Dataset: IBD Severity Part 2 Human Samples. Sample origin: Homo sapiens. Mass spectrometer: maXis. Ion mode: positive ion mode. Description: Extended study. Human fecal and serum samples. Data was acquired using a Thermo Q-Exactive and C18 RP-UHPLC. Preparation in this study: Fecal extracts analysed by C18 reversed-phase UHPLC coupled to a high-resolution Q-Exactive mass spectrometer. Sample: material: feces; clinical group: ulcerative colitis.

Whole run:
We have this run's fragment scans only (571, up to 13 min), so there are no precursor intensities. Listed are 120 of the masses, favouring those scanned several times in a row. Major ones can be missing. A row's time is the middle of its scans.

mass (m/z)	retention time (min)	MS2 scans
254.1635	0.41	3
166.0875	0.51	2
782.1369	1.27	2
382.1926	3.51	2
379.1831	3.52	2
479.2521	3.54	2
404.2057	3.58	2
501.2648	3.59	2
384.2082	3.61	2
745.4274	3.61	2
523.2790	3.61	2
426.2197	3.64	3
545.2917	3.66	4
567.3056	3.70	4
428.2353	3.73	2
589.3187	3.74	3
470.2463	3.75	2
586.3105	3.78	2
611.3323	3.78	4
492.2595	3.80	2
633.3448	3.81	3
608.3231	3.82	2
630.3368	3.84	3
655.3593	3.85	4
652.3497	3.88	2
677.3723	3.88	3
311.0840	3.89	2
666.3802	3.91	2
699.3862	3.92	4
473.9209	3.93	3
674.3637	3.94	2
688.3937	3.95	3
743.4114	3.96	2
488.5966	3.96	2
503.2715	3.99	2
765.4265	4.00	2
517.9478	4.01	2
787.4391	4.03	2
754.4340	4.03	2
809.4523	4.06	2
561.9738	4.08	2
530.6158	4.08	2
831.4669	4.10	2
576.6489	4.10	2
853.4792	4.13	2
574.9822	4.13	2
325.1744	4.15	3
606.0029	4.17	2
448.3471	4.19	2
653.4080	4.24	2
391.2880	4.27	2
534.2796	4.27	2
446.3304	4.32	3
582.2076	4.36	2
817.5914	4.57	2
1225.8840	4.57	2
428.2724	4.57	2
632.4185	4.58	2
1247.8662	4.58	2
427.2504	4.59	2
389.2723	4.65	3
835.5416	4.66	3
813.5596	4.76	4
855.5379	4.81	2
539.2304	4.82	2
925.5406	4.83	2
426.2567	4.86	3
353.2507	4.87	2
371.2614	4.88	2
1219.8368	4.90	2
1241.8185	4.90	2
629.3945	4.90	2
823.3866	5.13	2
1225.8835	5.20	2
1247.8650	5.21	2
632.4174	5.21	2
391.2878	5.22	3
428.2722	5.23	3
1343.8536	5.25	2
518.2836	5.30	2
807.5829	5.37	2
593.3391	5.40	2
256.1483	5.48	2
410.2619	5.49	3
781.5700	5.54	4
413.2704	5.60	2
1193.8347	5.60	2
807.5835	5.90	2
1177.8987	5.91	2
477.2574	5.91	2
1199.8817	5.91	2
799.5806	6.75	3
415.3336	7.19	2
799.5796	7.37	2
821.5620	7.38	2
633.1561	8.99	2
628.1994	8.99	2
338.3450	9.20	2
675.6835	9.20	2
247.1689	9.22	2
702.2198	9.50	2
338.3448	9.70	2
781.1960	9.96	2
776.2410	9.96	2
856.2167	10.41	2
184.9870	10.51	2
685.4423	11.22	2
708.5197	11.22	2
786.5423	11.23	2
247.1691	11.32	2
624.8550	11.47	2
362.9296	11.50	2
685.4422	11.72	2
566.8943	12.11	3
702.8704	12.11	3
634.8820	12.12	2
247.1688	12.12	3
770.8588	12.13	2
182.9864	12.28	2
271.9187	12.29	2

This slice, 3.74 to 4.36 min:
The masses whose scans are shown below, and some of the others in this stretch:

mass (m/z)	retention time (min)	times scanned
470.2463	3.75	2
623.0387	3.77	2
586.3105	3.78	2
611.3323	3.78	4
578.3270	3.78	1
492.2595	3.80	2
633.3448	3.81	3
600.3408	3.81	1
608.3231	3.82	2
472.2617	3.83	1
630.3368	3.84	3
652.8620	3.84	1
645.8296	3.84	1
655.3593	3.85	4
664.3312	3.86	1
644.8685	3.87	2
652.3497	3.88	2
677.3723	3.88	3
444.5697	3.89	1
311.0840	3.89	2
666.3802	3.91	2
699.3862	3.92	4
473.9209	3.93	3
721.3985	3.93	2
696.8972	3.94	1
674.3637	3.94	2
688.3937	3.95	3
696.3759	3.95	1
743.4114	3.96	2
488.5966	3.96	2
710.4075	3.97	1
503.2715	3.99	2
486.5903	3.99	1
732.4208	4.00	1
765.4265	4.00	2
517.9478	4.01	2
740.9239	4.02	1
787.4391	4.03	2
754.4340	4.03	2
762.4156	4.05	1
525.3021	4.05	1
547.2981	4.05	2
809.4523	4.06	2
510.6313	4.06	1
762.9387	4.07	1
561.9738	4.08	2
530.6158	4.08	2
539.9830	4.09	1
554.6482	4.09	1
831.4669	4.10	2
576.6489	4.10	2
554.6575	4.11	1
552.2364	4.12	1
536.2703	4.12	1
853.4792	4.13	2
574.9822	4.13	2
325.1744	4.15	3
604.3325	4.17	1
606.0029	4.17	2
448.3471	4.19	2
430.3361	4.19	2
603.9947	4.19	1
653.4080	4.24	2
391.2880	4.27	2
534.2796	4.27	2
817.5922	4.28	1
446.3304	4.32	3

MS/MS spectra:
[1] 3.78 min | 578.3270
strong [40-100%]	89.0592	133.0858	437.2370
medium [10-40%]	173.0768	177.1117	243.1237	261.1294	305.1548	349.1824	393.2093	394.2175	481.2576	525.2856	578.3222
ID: By mass alone: 133.0858 C6H13O3+, 89.0592 C4H9O2+. Commonly read as 133.0858 (polyethylene glycol unit), 89.0592 (polyethylene glycol unit), though other structures fit. No confident formula. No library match.

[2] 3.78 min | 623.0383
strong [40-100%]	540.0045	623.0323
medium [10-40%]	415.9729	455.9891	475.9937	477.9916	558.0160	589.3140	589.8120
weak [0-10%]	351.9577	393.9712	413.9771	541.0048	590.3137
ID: Likely inorganic or metal-containing ion. This scan alone may not settle the call. Confidence 0.78.

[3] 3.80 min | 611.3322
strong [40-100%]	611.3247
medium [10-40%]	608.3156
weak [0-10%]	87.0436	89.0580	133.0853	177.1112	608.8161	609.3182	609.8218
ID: Best ion formula, uncertain: C33H45N4O7+. What was isolated is the M+2 isotope of that ion.

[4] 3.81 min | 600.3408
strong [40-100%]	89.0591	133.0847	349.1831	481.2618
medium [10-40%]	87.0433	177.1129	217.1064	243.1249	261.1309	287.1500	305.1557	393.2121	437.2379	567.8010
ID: By mass alone: 89.0591 C4H9O2+, 87.0433 C4H7O2+. Commonly read as 89.0591 (polyethylene glycol unit), though other structures fit. No confident formula. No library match.

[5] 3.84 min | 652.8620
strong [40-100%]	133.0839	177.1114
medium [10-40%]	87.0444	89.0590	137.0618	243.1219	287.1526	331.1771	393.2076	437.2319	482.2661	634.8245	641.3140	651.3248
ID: By mass alone: 89.0590 C4H9O2+, 87.0444 C4H7O2+. Commonly read as 89.0590 (polyethylene glycol unit), though other structures fit. No confident formula. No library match.

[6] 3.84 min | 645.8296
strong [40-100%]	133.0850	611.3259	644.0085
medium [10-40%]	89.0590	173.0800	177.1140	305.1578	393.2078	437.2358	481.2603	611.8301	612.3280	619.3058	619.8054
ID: By mass alone: 89.0590 C4H9O2+. Commonly read as 89.0590 (polyethylene glycol unit), though other structures fit. No confident formula. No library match.

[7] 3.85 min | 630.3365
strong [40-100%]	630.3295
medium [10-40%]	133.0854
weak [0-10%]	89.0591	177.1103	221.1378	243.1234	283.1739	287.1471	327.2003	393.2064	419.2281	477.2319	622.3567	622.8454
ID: By mass alone: 133.0854 C6H13O3+, 89.0591 C4H9O2+. Commonly read as 133.0854 (polyethylene glycol unit), 89.0591 (polyethylene glycol unit), though other structures fit. No confident formula. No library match.

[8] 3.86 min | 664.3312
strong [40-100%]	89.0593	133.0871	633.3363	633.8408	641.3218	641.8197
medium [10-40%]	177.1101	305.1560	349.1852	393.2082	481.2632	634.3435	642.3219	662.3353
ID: By mass alone: 89.0593 C4H9O2+. Commonly read as 89.0593 (polyethylene glycol unit), though other structures fit. No confident formula. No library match.

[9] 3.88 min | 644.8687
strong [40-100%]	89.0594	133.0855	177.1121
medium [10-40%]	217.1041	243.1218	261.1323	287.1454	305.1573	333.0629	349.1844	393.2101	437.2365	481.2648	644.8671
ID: By mass alone: 133.0855 C6H13O3+, 89.0594 C4H9O2+. Commonly read as 133.0855 (polyethylene glycol unit), 89.0594 (polyethylene glycol unit), though other structures fit. No confident formula. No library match.

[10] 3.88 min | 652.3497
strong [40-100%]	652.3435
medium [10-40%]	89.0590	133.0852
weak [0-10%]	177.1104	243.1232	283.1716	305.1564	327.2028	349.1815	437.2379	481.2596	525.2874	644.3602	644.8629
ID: By mass alone: 89.0590 C4H9O2+. Commonly read as 89.0590 (polyethylene glycol unit), though other structures fit. No confident formula. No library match.

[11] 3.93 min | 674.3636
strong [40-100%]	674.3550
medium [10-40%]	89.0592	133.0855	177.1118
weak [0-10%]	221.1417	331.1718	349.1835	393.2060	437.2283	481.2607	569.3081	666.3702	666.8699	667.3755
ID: Best ion formula, uncertain: C37H48N5O7+. This spectrum alone may not be enough to confirm it. Confidence 0.54.
Fragment ions: m/z 331.1718 C14H25N3O6+• | m/z 437.2283 C22H33N2O7+ | m/z 481.2607 C35H33N2+ | m/z 674.3550 precursor

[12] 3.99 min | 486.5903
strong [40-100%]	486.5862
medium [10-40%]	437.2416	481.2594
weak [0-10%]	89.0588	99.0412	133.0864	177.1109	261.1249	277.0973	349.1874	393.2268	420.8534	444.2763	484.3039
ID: By mass alone: 89.0588 C4H9O2+. Commonly read as 89.0588 (polyethylene glycol unit), though other structures fit. No confident formula. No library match.

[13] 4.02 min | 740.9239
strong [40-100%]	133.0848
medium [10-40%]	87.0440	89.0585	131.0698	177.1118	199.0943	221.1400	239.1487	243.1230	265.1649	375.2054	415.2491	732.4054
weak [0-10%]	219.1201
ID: By mass alone: 131.0698 C6H11O3+, 87.0440 C4H7O2+. No confident formula. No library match.

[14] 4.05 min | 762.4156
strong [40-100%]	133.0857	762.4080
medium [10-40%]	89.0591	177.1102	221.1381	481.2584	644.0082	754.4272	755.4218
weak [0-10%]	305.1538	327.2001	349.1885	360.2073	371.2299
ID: By mass alone: 133.0857 C6H13O3+, 89.0591 C4H9O2+. Commonly read as 133.0857 (polyethylene glycol unit), 89.0591 (polyethylene glycol unit), though other structures fit. No confident formula. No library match.

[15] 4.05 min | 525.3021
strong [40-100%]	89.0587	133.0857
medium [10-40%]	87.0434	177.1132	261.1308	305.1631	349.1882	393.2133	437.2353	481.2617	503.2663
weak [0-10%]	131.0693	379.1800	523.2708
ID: By mass alone: 133.0857 C6H13O3+, 89.0587 C4H9O2+, 87.0434 C4H7O2+. Commonly read as 133.0857 (polyethylene glycol unit), 89.0587 (polyethylene glycol unit), though other structures fit. No confident formula. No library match.

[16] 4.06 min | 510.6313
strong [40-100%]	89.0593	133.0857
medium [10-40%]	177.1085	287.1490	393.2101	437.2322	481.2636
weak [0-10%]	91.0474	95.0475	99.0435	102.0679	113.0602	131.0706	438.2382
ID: By mass alone: 133.0857 C6H13O3+, 89.0593 C4H9O2+. Commonly read as 133.0857 (polyethylene glycol unit), 89.0593 (polyethylene glycol unit), though other structures fit. No confident formula. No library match.

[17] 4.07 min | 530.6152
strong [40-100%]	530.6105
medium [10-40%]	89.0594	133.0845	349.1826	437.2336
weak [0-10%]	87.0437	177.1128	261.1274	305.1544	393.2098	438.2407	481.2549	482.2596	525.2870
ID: By mass alone: 89.0594 C4H9O2+, 87.0437 C4H7O2+. Commonly read as 89.0594 (polyethylene glycol unit), though other structures fit. No confident formula. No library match.

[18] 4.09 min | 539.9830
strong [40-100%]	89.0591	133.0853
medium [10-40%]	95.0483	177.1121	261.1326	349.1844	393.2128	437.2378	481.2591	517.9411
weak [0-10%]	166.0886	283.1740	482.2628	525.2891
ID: By mass alone: 133.0853 C6H13O3+, 89.0591 C4H9O2+. Commonly read as 133.0853 (polyethylene glycol unit), 89.0591 (polyethylene glycol unit), though other structures fit. No confident formula. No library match.

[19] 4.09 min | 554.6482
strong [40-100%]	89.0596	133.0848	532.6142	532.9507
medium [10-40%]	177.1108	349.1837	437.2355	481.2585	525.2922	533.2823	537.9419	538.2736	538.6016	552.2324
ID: By mass alone: 89.0596 C4H9O2+. Commonly read as 89.0596 (polyethylene glycol unit), though other structures fit. No confident formula. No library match.

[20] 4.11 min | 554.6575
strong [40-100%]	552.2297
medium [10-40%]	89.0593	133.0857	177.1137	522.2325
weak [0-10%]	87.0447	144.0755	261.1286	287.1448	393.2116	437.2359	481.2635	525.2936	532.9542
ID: By mass alone: 144.0755 C5H10N3O2+, 133.0857 C6H13O3+, 89.0593 C4H9O2+. Commonly read as 133.0857 (polyethylene glycol unit), 89.0593 (polyethylene glycol unit), though other structures fit. No confident formula. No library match.

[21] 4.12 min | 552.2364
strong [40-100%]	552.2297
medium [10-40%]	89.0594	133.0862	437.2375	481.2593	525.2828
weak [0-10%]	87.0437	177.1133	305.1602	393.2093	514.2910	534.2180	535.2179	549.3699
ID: Losses from the precursor: H2O to 534.2180. By mass alone: 133.0862 C6H13O3+, 89.0594 C4H9O2+, 87.0437 C4H7O2+. Commonly read as 133.0862 (polyethylene glycol unit), 89.0594 (polyethylene glycol unit), though other structures fit. No confident formula. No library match.

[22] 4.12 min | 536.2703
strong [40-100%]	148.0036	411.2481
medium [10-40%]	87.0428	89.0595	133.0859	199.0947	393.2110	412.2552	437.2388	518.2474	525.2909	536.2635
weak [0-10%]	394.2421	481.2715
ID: Likely formula C26H43NO7S ([M+Na]+, ion C26H43NNaO7S+). Confidence 0.79. Class: Steroids and steroid derivatives.
Fragment ions: m/z 87.0428 C4H7O2+ | m/z 148.0036 C2H7NNaO3S+ | m/z 411.2481 C24H36NaO4+ | m/z 412.2552 C24H37NaO4+• | m/z 536.2635 precursor

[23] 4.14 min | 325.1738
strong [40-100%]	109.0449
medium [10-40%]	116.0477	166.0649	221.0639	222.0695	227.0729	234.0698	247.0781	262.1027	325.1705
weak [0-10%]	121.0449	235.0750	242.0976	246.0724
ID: C20H21FN2O, seen as [M+H]+. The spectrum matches Citalopram, CN(C)CCCC1(c2ccc(F)cc2)OCc2cc(C#N)ccc21 (MSI level 2).
Fragment ions: m/z 109.0449 C7H6F+ fluorobenzyl | m/z 121.0449 C8H6F+ | m/z 222.0695 C15H9FN+ | m/z 227.0729 C14H10FNO+• | m/z 242.0976 C15H13FNO+ (loss of C5H9N) | m/z 247.0781 C17H10FN+• | m/z 262.1027 C18H13FN+ | m/z 325.1705 precursor

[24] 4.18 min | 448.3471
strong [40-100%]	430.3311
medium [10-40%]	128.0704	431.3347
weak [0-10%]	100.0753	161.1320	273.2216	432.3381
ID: Ion formula C27H46NO4+; adduct and structure open. Confidence 1.00. Class: Steroids and steroid derivatives.
Fragment ions: m/z 100.0753 C5H10NO+ | m/z 128.0704 C6H10NO2+ | m/z 161.1320 C12H17+ | m/z 273.2216 C19H29O+ | m/z 430.3311 C27H44NO3+ (loss of H2O)

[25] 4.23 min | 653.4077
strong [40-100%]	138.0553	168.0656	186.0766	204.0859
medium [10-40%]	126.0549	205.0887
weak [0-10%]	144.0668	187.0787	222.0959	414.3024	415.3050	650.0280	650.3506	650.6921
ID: By mass alone: 168.0656 C8H10NO3+, 126.0549 C6H8NO2+. No confident formula. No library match.

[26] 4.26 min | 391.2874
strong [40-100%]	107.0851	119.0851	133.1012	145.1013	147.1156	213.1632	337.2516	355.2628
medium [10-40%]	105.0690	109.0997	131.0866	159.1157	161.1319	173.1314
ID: Likely formula C24H40O5 ([M+H-H2O]+, ion C24H39O4+). Confidence 0.94.
Fragment ions: m/z 105.0690 C8H9+ | m/z 107.0851 C8H11+ | m/z 119.0851 C9H11+ | m/z 133.1012 C10H13+ | m/z 145.1013 C11H13+ | m/z 147.1156 C11H15+ | m/z 159.1157 C12H15+ | m/z 161.1319 C12H17+ | m/z 173.1314 C13H17+ | m/z 213.1632 C16H21+ | m/z 337.2516 C24H33O+ (loss of 3 H2O) | m/z 355.2628 C24H35O2+ (loss of 2 H2O)
Structure candidates, most likely first: 3alpha,12alpha-Dihydroxy-5beta-chol-8-en-24-oic Acid, CC(CCC(=O)O)C1CCC2C3=C(CC(O)C21C)C1(C)CCC(O)CC1CC3 as [M+H]+ 16% | cholic acid, CC(CCC(=O)O)C1CCC2C3C(O)CC4CC(O)CCC4(C)C3CC(O)C12C as [M+H-H2O]+ 10% | avicholic acid, CC(CCC(=O)O)C1C(O)CC2C3C(O)CC4CC(O)CCC4(C)C3CCC21C as [M+H-H2O]+ 3% | other 71%

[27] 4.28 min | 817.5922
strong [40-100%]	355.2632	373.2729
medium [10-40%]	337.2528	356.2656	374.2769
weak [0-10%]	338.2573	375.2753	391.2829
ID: Appears at about the same time as scan 26, and together they fit one molecule, C24H40O5, as [M+H-H2O]+ there and [2M+H]+ here. So this ion is probably C48H81O10+.
Fragment ions: m/z 337.2528 C24H33O+ | m/z 355.2632 C24H35O2+ | m/z 373.2729 C24H37O3+ | m/z 391.2829 C24H39O4+

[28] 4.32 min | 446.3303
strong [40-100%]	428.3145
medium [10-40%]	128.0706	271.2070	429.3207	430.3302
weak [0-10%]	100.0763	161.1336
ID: Ion formula C27H44NO4+; adduct and structure open. Confidence 1.00. Class: Steroids and steroid derivatives.
Fragment ions: m/z 100.0763 C5H10NO+ | m/z 128.0706 C6H10NO2+ | m/z 428.3145 C27H42NO3+ (loss of H2O)

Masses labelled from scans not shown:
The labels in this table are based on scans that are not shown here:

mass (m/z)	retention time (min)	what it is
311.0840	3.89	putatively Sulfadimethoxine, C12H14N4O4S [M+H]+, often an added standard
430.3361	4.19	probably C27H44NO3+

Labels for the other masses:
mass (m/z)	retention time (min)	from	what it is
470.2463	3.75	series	probably a PEG-type polymer or detergent, one of a series 44.026 Da apart in neutral mass
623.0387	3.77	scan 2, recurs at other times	probably an inorganic or metal-containing ion (perhaps background, or a peak's tail)
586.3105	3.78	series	probably a PEG-type polymer or detergent, one of a series 44.026 Da apart in neutral mass
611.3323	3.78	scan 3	perhaps an isotope peak of C33H45N4O7+, in a PEG-type series, so probably a contaminant
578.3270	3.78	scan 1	unlabelled
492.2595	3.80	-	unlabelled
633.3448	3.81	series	probably a PEG-type polymer or detergent, one of a series 44.026 Da apart in neutral mass
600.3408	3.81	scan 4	unlabelled
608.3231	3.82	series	probably a PEG-type polymer or detergent, one of a series 44.026 Da apart in neutral mass
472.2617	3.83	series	probably a PEG-type polymer or detergent, one of a series 44.026 Da apart in neutral mass
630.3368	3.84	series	probably a PEG-type polymer or detergent, one of a series 44.026 Da apart in neutral mass
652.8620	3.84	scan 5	unlabelled
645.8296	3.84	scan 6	unlabelled
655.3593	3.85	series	probably a PEG-type polymer or detergent, one of a series 44.026 Da apart in neutral mass
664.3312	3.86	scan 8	unlabelled
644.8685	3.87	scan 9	unlabelled
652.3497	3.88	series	probably a PEG-type polymer or detergent, one of a series 44.026 Da apart in neutral mass
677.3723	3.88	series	probably a PEG-type polymer or detergent, one of a series 44.026 Da apart in neutral mass
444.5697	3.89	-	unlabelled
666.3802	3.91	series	probably a PEG-type polymer or detergent, one of a series 44.026 Da apart in neutral mass
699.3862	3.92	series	probably a PEG-type polymer or detergent, one of a series 44.026 Da apart in neutral mass
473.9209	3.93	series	probably a PEG-type polymer or detergent, one of a series 44.026 Da apart in neutral mass
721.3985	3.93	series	probably a PEG-type polymer or detergent, one of a series 44.026 Da apart in neutral mass
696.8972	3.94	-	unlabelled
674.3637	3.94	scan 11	tentatively C37H48N5O7+
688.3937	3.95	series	probably a PEG-type polymer or detergent, one of a series 44.026 Da apart in neutral mass
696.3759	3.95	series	probably a PEG-type polymer or detergent, one of a series 44.026 Da apart in neutral mass
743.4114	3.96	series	probably a PEG-type polymer or detergent, one of a series 44.026 Da apart in neutral mass
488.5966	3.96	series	probably a PEG-type polymer or detergent, one of a series 44.026 Da apart in neutral mass
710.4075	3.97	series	probably a PEG-type polymer or detergent, one of a series 44.026 Da apart in neutral mass
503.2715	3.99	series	probably a PEG-type polymer or detergent, one of a series 44.026 Da apart in neutral mass
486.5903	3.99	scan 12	unlabelled
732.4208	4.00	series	probably a PEG-type polymer or detergent, one of a series 44.026 Da apart in neutral mass
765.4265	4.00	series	probably a PEG-type polymer or detergent, one of a series 44.026 Da apart in neutral mass
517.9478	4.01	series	probably a PEG-type polymer or detergent, one of a series 44.026 Da apart in neutral mass
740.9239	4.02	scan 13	unlabelled
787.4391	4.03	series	probably a PEG-type polymer or detergent, one of a series 44.026 Da apart in neutral mass
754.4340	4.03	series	probably a PEG-type polymer or detergent, one of a series 44.026 Da apart in neutral mass
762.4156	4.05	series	probably a PEG-type polymer or detergent, one of a series 44.026 Da apart in neutral mass
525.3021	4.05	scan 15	unlabelled
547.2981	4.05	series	probably a PEG-type polymer or detergent, one of a series 44.026 Da apart in neutral mass
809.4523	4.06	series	probably a PEG-type polymer or detergent, one of a series 44.026 Da apart in neutral mass
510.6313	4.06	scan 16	unlabelled
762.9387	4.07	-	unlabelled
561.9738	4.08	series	probably a PEG-type polymer or detergent, one of a series 44.026 Da apart in neutral mass
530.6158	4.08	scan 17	unlabelled
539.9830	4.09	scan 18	unlabelled
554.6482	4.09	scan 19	unlabelled
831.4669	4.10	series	probably a PEG-type polymer or detergent, one of a series 44.026 Da apart in neutral mass
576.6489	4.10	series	probably a PEG-type polymer or detergent, one of a series 44.026 Da apart in neutral mass
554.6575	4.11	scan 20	unlabelled
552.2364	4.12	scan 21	unlabelled
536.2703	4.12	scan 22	probably C26H43NO7S [M+Na]+
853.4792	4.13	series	probably a PEG-type polymer or detergent, one of a series 44.026 Da apart in neutral mass
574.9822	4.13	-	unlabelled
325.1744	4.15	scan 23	putatively Citalopram, C20H21FN2O [M+H]+
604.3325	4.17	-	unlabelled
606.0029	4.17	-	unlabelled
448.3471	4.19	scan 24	C27H46NO4+
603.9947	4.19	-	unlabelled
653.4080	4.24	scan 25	unlabelled
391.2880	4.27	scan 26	probably C24H40O5 [M+H-H2O]+
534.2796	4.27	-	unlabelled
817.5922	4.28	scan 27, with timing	probably [2M+H]+ of the molecule that gives 391.2880 (C24H40O5)
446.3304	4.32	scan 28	C27H44NO4+

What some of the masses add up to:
- At 4.27 min, 2 masses probably come from one molecule, C24H40O5: 391.2880 [M+H-H2O]+ and 817.5922 [2M+H]+.